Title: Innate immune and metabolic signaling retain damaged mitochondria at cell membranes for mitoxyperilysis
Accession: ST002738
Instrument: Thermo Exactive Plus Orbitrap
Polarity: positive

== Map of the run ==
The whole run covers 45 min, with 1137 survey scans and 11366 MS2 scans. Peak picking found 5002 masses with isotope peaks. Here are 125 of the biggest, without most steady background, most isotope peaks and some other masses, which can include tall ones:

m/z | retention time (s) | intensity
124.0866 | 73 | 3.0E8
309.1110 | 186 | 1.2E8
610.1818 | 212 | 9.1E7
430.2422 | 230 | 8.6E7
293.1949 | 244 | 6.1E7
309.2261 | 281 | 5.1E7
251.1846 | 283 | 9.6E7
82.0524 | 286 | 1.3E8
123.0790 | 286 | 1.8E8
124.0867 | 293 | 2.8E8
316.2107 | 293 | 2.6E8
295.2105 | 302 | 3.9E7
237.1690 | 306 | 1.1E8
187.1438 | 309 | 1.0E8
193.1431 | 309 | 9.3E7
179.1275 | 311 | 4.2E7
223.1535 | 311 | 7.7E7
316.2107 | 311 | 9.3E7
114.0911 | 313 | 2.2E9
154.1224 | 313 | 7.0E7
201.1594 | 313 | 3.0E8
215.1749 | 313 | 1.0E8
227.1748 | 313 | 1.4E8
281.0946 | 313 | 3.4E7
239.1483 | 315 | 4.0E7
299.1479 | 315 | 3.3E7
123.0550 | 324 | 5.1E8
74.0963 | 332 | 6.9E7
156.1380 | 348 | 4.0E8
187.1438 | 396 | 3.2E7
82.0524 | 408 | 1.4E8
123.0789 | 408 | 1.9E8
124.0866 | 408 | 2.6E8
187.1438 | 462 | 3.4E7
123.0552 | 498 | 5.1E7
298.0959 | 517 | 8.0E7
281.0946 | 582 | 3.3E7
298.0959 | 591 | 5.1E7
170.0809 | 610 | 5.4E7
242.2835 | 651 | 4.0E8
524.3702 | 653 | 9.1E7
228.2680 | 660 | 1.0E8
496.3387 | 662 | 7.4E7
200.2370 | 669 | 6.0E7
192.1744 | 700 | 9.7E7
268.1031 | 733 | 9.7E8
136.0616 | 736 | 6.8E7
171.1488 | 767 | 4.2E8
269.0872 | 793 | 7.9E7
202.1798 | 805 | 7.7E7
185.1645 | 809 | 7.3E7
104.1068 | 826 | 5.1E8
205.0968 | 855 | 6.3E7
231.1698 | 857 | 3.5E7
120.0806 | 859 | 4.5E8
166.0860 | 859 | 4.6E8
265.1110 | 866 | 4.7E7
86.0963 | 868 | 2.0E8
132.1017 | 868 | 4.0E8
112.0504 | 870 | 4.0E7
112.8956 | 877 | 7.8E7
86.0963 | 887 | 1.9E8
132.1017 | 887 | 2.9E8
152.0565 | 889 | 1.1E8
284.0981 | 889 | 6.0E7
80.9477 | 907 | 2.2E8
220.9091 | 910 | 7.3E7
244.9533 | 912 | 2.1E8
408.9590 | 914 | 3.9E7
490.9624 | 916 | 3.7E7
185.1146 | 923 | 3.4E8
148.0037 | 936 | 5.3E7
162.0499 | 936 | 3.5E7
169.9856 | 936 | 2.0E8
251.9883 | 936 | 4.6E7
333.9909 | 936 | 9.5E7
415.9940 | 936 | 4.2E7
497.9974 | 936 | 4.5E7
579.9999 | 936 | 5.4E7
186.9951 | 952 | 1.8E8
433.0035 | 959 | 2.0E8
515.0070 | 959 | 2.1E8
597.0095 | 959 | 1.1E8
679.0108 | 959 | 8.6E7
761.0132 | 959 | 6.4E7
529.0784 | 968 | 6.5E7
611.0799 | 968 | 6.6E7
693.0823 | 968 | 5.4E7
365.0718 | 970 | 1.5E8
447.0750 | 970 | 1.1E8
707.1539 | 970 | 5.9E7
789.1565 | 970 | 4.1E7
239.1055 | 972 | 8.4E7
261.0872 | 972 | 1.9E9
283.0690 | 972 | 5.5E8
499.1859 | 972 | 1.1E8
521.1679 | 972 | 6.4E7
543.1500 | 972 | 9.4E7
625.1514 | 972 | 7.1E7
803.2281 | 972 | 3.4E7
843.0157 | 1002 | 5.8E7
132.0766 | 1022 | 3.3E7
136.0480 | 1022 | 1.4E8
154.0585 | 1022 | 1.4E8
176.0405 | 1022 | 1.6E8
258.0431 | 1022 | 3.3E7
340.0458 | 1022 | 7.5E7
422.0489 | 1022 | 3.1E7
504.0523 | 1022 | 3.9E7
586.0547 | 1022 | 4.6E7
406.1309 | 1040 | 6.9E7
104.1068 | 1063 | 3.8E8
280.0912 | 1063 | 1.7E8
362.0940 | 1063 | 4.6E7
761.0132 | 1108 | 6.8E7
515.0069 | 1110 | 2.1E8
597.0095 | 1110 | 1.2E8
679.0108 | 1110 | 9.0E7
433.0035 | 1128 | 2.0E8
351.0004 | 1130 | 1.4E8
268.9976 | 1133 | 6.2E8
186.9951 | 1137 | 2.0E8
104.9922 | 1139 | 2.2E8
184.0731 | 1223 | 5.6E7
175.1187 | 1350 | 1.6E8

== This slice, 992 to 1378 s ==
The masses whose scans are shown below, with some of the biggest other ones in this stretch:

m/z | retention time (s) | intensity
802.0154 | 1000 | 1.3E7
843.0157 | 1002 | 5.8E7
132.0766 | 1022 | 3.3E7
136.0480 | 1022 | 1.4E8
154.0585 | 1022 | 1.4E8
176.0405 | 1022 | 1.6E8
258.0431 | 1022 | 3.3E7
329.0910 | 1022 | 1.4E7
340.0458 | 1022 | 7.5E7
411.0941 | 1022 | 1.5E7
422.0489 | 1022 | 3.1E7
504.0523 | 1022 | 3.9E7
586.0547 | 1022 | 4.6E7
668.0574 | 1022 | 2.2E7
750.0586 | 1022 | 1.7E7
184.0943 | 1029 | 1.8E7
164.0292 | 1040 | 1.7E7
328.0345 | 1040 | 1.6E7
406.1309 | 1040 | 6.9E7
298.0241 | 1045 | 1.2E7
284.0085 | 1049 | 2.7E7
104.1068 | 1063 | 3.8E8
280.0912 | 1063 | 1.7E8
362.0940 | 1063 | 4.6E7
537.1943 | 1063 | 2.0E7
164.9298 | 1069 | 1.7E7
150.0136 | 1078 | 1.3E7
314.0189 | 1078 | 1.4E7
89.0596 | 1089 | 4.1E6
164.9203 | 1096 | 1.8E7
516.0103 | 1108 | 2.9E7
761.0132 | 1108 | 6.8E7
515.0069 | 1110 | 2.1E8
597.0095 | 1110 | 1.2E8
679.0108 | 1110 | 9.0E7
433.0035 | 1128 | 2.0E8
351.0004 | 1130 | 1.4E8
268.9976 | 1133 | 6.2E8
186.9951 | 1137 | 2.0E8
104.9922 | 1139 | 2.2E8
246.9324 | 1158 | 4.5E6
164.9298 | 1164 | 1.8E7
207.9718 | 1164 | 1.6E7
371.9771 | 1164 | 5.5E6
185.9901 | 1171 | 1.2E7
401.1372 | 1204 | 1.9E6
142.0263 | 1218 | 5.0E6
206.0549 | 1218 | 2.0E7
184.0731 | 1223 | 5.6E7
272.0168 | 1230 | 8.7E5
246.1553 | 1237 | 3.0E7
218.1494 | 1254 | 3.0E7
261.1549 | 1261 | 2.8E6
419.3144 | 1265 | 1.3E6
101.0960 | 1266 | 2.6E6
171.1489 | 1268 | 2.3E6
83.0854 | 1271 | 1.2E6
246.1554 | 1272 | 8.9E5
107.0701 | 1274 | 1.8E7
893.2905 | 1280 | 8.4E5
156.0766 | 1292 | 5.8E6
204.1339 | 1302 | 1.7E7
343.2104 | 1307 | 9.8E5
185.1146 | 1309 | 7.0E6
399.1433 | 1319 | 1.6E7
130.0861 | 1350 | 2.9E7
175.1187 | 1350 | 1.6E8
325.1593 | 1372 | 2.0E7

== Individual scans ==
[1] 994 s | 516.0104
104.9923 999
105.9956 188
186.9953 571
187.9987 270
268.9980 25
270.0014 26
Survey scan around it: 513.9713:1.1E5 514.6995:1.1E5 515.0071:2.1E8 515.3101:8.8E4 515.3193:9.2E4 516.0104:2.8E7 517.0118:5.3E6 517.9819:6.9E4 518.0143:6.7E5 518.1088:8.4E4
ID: Tentative formulas, best first: C15H20NO13P2S+, score 0.09.

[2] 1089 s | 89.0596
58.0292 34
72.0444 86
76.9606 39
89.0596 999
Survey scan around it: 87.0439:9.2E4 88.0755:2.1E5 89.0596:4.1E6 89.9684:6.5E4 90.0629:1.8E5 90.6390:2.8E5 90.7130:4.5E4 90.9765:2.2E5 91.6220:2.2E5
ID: Best ion formula, uncertain: C4H9O2+.

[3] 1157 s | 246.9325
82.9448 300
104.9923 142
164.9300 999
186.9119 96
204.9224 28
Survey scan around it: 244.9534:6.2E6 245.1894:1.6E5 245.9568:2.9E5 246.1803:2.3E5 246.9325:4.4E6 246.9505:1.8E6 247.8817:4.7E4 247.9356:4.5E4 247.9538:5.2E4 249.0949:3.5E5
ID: Reads as inorganic or metal-containing ion.

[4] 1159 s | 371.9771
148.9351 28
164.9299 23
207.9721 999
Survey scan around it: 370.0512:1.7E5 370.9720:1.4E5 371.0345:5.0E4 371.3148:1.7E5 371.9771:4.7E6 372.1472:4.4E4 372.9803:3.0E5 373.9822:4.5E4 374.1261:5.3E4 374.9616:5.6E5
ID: Reads as inorganic or metal-containing ion.

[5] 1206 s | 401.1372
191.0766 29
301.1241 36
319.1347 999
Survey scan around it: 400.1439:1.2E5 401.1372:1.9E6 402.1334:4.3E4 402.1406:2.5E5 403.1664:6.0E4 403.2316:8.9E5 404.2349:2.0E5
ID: Tentative formulas, best first: C17H23ClFN4O4+, score 0.72. The first would be C17H22ClFN4O4 as [M+H]+.

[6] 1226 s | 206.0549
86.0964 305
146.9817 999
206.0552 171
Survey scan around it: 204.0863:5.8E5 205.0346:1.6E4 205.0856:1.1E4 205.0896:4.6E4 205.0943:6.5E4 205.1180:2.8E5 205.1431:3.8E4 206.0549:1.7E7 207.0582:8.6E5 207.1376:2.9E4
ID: Likely Phosphocholine, C[N+](C)(C)CCOP(=O)([O-])O (C5H14NO4P, [M+Na]+).
Peak assignments: 86.0964 = C5H12N+; 146.9817 = C2H5NaO4P+ (C3H9N lost); 206.0552 = C5H14NNaO4P+ (precursor)
Chance of each structure for C5H14NO4P [M+Na]+: Phosphocholine, C[N+](C)(C)CCOP(=O)([O-])O (0.90); something else (0.10)

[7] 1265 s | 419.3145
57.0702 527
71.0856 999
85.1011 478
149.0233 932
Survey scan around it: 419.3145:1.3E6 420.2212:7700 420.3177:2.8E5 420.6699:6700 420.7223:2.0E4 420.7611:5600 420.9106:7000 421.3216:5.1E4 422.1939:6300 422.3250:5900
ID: Formula only (level 4): C26H42O4, [M+H]+.
Peak assignments: 57.0702 = C4H9+; 71.0856 = C5H11+; 85.1011 = C6H13+; 149.0233 = C8H5O3+

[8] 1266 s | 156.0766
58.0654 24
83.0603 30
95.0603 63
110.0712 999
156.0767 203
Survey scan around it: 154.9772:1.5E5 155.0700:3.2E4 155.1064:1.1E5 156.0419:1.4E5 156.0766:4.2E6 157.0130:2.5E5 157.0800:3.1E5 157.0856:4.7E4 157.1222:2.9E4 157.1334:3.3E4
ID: Putatively histidine (C6H9N3O2, [M+H]+): NC(Cc1cnc[nH]1)C(=O)O.
Peak assignments: 83.0603 = C4H7N2+ (piece *Cc1cnc[nH]1); 95.0603 = C5H7N2+ (CH3NO2 lost); 110.0712 = C5H8N3+ histidine immonium; 156.0767 = C6H10N3O2+ (precursor)

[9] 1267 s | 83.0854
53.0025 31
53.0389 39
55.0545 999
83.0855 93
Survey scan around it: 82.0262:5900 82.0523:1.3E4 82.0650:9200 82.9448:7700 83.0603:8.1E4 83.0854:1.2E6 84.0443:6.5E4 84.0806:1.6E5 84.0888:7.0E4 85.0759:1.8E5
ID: The ion is C6H11+.
Peak assignments: 55.0545 = C4H7+ (C2H4 lost); 83.0855 = C6H11+ (precursor)

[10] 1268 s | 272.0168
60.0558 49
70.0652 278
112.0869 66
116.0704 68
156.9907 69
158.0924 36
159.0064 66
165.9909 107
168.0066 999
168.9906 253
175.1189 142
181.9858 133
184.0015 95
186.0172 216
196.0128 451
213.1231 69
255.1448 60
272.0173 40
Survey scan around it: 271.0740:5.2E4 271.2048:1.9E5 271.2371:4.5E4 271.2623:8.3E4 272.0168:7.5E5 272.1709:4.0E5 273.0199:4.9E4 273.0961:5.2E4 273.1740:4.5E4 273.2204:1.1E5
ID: Precursor loses C3H2O3 to 186.0172. Low-mass fragments fit 116.0704 C5H10NO2+, 70.0652 C4H8N+. Possible markers: 70.0652 (proline immonium).

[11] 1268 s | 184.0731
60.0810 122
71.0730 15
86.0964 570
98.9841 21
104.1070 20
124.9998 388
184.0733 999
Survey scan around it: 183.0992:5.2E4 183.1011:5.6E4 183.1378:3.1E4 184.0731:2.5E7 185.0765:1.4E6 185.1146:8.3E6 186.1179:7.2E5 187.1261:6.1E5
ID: This mass peaks at the same time as that of scan 6, and together they fit one molecule, C5H14NO4P, as [M+Na]+ there and [M+H]+ here. That would make the ion C5H15NO4P+.
Peak assignments: 60.0810 = C3H10N+; 86.0964 = C5H12N+ (H3PO4 lost); 124.9998 = C2H6O4P+ (C3H9N lost); 184.0733 = C5H15NO4P+ (precursor)

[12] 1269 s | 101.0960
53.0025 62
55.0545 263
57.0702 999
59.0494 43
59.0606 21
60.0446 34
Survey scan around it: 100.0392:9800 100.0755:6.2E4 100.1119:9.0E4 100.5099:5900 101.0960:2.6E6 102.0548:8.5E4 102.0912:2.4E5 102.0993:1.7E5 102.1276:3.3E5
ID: Likely formula C6H12O ([M+H]+, ion C6H13O+). Class: Organooxygen compounds.
Peak assignments: 55.0545 = C4H7+ (C2H6O lost); 57.0702 = C4H9+ (C2H4O lost); 59.0494 = C3H7O+ (C3H6 lost)
Chance of each structure: n-Butyl vinyl ether, C=COCCCC as [M+H]+ (0.16); 2-Butoxyethanol, CCCCOCCO as [M+H-H2O]+ (0.04); 1-ethenoxy-2-methylpropane, C=COCC(C)C as [M+H]+ (0.04); 3-methylpentanal, CCC(C)CC=O as [M+H]+ (0.03); 3,3-Dimethylbutyraldehyde, CC(C)(C)CC=O as [M+H]+ (0.03); something else (0.70)

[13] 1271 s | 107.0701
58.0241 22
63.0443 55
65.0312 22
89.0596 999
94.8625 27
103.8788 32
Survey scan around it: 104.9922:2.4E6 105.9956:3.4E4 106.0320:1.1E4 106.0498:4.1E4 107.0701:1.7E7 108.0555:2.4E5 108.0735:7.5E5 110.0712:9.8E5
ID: The ion is C4H11O3+.
Peak assignments: 63.0443 = C2H7O2+ (C2H4O lost); 89.0596 = C4H9O2+ (H2O lost)
Chance of each structure for C4H10O3 [M+H]+: Diethylene glycol, OCCOCCO (0.11); 1,2,4-Butanetriol, OCCC(O)CO (0.08); 3-methoxypropane-1,2-diol, COCC(O)CO (0.04); something else (0.77)

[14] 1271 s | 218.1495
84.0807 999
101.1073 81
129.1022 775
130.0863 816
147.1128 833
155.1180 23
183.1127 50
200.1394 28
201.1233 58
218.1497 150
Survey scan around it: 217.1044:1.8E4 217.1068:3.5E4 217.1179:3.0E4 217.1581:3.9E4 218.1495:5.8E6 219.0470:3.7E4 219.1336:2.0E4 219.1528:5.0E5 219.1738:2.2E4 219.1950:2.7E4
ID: The ion is C9H20N3O3+. Class: Carboxylic acids and derivatives.
Peak assignments: 84.0807 = C5H10N+; 101.1073 = C5H13N2+; 129.1022 = C6H13N2O+ (C3H7NO2 lost); 130.0863 = C6H12NO2+ (C3H8N2O lost); 147.1128 = C6H15N2O2+ (C3H5NO lost); 183.1127 = C9H15N2O2+ (H2O + NH3 lost); 201.1233 = C9H17N2O3+ (NH3 lost); 218.1497 = C9H20N3O3+ (precursor)

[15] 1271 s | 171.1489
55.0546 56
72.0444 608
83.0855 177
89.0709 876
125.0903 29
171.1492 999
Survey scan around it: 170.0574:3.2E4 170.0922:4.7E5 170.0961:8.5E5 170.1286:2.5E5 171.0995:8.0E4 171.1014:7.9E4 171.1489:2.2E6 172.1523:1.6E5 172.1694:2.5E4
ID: Likely formula C9H18N2O ([M+H]+, ion C9H19N2O+).
Peak assignments: 55.0546 = C4H7+; 72.0444 = C3H6NO+ (C6H13N lost); 83.0855 = C6H11+ (C3H8N2O lost); 89.0709 = C3H9N2O+ (C6H10 lost); 171.1492 = C9H19N2O+ (precursor)
Chance of each structure for C9H18N2O [M+H]+: 3-Cyclohexyl-1,1-dimethylurea, CN(C)C(=O)NC1CCCCC1 (0.28); something else (0.72)

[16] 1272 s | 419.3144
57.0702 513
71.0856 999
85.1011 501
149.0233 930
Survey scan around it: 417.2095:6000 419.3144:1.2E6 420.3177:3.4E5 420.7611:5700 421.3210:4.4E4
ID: Best formula C26H42O4 as [M+H]+; not identified further.
Peak assignments: 57.0702 = C4H9+; 71.0856 = C5H11+; 85.1011 = C6H13+; 149.0233 = C8H5O3+

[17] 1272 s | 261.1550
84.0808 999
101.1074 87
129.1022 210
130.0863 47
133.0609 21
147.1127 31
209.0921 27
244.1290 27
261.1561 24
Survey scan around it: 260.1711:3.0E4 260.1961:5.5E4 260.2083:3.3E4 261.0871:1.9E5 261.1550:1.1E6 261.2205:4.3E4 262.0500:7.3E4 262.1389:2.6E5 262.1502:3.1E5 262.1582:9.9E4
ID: Likely formula C10H20N4O4 ([M+H]+, ion C10H21N4O4+). Class: Carboxylic acids and derivatives.
Peak assignments: 84.0808 = C5H10N+; 101.1074 = C5H13N2+; 129.1022 = C6H13N2O+; 130.0863 = C6H12NO2+; 261.1561 = C10H21N4O4+ (precursor)

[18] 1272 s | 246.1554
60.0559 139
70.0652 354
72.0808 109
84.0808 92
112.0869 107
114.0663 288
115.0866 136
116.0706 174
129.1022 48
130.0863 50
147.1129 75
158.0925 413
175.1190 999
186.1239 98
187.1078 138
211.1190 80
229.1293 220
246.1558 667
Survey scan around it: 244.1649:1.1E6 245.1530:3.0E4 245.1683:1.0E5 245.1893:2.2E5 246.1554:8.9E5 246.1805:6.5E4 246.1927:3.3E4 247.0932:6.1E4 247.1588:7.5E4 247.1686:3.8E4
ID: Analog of Valylarginine (CC(C)C(N)C(=O)NC(CCCN=C(N)N)C(=O)O); mass difference -28.0313, -C2H4. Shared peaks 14, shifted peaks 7. That gives C9H19N5O3 ([M+H]+). The scaffold is a hypothesis.
Peak assignments: 70.0652 = C4H8N+; 72.0808 = C4H10N+; 84.0808 = C5H10N+; 112.0869 = C5H10N3+; 114.0663 = C4H8N3O+; 115.0866 = C5H11N2O+; 116.0706 = C5H10NO2+; 129.1022 = C6H13N2O+; 158.0925 = C6H12N3O2+ (C3H8N2O lost); 175.1190 = C6H15N4O2+ (C3H5NO lost); 186.1239 = C8H16N3O2+ (CH4N2O lost); 187.1078 = C8H15N2O3+ (CH5N3 lost); 211.1190 = C9H15N4O2+ (H2O + NH3 lost); 229.1293 = C9H17N4O3+ (NH3 lost); 246.1558 = C9H20N5O3+ (precursor)

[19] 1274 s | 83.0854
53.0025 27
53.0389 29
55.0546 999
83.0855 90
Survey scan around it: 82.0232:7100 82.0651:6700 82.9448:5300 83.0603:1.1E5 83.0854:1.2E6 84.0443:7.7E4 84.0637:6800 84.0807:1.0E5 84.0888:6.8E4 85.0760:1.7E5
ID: The ion is C6H11+.
Peak assignments: 55.0546 = C4H7+ (C2H4 lost); 83.0855 = C6H11+ (precursor)

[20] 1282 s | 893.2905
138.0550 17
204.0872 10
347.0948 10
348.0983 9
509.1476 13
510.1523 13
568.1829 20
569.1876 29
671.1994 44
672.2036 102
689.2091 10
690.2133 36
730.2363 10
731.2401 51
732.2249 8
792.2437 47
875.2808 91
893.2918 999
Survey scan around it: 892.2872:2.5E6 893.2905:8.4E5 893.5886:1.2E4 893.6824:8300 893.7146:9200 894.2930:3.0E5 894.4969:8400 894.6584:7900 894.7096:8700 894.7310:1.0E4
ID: The ion is C32H55NNaO26+. The selected precursor is its M+1 isotope peak.

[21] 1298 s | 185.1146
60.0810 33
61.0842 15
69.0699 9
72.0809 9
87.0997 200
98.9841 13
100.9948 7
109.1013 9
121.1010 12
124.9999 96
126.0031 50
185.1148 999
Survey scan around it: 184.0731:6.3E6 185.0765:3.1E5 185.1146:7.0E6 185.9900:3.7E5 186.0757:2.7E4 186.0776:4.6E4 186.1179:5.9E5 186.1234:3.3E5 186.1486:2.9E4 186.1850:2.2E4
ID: Low-mass fragments fit 60.0810 C3H10N+.

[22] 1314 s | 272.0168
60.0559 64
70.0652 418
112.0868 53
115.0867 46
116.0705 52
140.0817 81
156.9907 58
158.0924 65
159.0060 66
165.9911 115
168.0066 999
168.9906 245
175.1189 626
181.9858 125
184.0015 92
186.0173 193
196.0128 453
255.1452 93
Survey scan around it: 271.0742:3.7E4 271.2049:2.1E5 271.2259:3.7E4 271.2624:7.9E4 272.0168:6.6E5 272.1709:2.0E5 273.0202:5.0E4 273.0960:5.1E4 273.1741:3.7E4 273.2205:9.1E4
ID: Precursor loses C3H2O3 to 186.0173. Low-mass fragments fit 116.0705 C5H10NO2+, 70.0652 C4H8N+. Possible markers: 70.0652 (proline immonium).

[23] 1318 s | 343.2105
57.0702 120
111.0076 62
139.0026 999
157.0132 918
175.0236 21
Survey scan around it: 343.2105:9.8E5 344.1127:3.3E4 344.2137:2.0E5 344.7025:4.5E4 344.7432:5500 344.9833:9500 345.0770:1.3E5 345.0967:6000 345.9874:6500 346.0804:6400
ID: [M+H]+ of C18H30O6; a weak lead is tributyl (Z)-prop-1-ene-1,2,3-tricarboxylate, CCCCOC(=O)C=C(CC(=O)OCCCC)C(=O)OCCCC or something close to it. Class: Carboxylic acids and derivatives.
Peak assignments: 57.0702 = C4H9+; 111.0076 = C5H3O3+; 157.0132 = C6H5O5+

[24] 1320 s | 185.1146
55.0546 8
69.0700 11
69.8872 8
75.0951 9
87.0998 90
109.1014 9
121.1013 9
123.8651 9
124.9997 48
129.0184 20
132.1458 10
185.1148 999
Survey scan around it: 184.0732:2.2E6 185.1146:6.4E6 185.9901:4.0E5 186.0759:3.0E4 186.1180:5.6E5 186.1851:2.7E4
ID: No annotation.

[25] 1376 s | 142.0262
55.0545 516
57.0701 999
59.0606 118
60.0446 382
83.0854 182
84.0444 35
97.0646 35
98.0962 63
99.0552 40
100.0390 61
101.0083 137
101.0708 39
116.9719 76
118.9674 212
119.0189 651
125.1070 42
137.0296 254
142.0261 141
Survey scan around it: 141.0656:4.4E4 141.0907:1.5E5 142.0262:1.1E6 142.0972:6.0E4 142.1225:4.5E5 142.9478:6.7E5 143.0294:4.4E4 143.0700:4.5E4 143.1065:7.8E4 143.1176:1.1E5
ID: Low-mass fragments fit 60.0446 C2H6NO+.

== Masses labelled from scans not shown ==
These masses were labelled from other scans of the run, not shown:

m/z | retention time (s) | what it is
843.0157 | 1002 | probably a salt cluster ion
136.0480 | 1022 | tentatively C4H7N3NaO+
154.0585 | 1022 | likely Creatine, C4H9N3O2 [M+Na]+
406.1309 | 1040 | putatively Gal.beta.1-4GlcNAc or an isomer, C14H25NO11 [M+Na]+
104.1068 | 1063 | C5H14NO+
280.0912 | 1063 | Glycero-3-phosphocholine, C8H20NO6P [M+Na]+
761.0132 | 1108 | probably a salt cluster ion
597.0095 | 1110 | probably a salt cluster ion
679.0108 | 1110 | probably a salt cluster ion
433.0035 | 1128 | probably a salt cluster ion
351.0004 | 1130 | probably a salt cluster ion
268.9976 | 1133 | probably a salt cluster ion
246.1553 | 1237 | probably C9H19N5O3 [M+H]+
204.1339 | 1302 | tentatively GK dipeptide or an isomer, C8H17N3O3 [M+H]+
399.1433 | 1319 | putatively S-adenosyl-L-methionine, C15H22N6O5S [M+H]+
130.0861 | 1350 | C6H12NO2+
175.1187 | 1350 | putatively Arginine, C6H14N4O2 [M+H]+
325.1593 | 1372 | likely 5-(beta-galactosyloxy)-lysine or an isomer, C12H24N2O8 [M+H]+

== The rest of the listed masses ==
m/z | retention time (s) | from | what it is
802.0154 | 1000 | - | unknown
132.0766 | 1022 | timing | probably [M+H]+ of the molecule that gives 154.0585 (likely Creatine)
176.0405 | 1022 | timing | probably [M+2Na-H]+ of the molecule that gives 154.0585 (likely Creatine)
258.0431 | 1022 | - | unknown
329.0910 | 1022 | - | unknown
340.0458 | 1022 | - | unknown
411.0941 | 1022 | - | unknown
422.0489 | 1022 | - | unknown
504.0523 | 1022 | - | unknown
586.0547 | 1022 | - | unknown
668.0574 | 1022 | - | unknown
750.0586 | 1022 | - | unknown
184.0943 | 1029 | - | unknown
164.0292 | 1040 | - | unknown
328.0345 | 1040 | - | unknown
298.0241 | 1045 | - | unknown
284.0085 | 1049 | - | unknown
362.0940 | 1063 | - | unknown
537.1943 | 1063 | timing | probably [2M+Na]+ of the molecule that gives 280.0912 (Glycero-3-phosphocholine)
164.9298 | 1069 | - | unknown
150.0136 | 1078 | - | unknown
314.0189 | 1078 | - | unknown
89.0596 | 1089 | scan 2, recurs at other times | tentatively C4H9O2+ (perhaps background, or a peak's tail)
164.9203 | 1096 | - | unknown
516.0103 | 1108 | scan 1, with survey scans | probably an isotope peak of 515.0069
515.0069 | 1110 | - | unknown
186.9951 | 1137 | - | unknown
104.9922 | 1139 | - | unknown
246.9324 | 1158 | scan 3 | probably an inorganic or metal-containing ion
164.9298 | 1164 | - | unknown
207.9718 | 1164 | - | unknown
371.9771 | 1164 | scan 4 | probably an inorganic or metal-containing ion
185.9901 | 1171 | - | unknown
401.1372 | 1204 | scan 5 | unknown
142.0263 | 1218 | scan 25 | unknown
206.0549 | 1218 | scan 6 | likely Phosphocholine, C5H14NO4P [M+Na]+
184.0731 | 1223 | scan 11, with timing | probably [M+H]+ of the molecule that gives 206.0549 (likely Phosphocholine)
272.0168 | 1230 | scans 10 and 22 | unknown
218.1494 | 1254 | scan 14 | C9H20N3O3+
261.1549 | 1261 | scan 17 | probably C10H20N4O4 [M+H]+
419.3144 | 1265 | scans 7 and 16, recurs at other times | probably C26H42O4 [M+H]+ (perhaps background, or a peak's tail)
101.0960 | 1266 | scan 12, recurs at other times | probably C6H12O [M+H]+ (perhaps background, or a peak's tail)
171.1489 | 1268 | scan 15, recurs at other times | probably C9H18N2O [M+H]+ (perhaps background, or a peak's tail)
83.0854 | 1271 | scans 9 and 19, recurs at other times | C6H11+ (perhaps background, or a peak's tail)
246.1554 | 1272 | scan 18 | probably C9H19N5O3 [M+H]+
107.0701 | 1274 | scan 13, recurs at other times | C4H11O3+ (perhaps background, or a peak's tail)
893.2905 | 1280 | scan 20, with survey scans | probably an isotope peak of 892.2872
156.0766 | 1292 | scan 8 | putatively histidine, C6H9N3O2 [M+H]+
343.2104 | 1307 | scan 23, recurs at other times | tentatively tributyl (Z)-prop-1-ene-1,2,3-tricarboxylate or an isomer, C18H30O6 [M+H]+, usually a lab contaminant (perhaps background, or a peak's tail)
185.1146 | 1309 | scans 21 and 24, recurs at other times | unknown (perhaps background, or a peak's tail)

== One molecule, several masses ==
- At 1022 s, 3 masses probably come from one molecule, likely Creatine (C4H9N3O2): 154.0585 [M+Na]+, 132.0766 [M+H]+ and 176.0405 [M+2Na-H]+.
- At 1063 s, 2 masses probably come from one molecule, Glycero-3-phosphocholine (C8H20NO6P): 280.0912 [M+Na]+ and 537.1943 [2M+Na]+.
- At 1218 s, 2 masses probably come from one molecule, likely Phosphocholine (C5H14NO4P): 206.0549 [M+Na]+ and 184.0731 [M+H]+.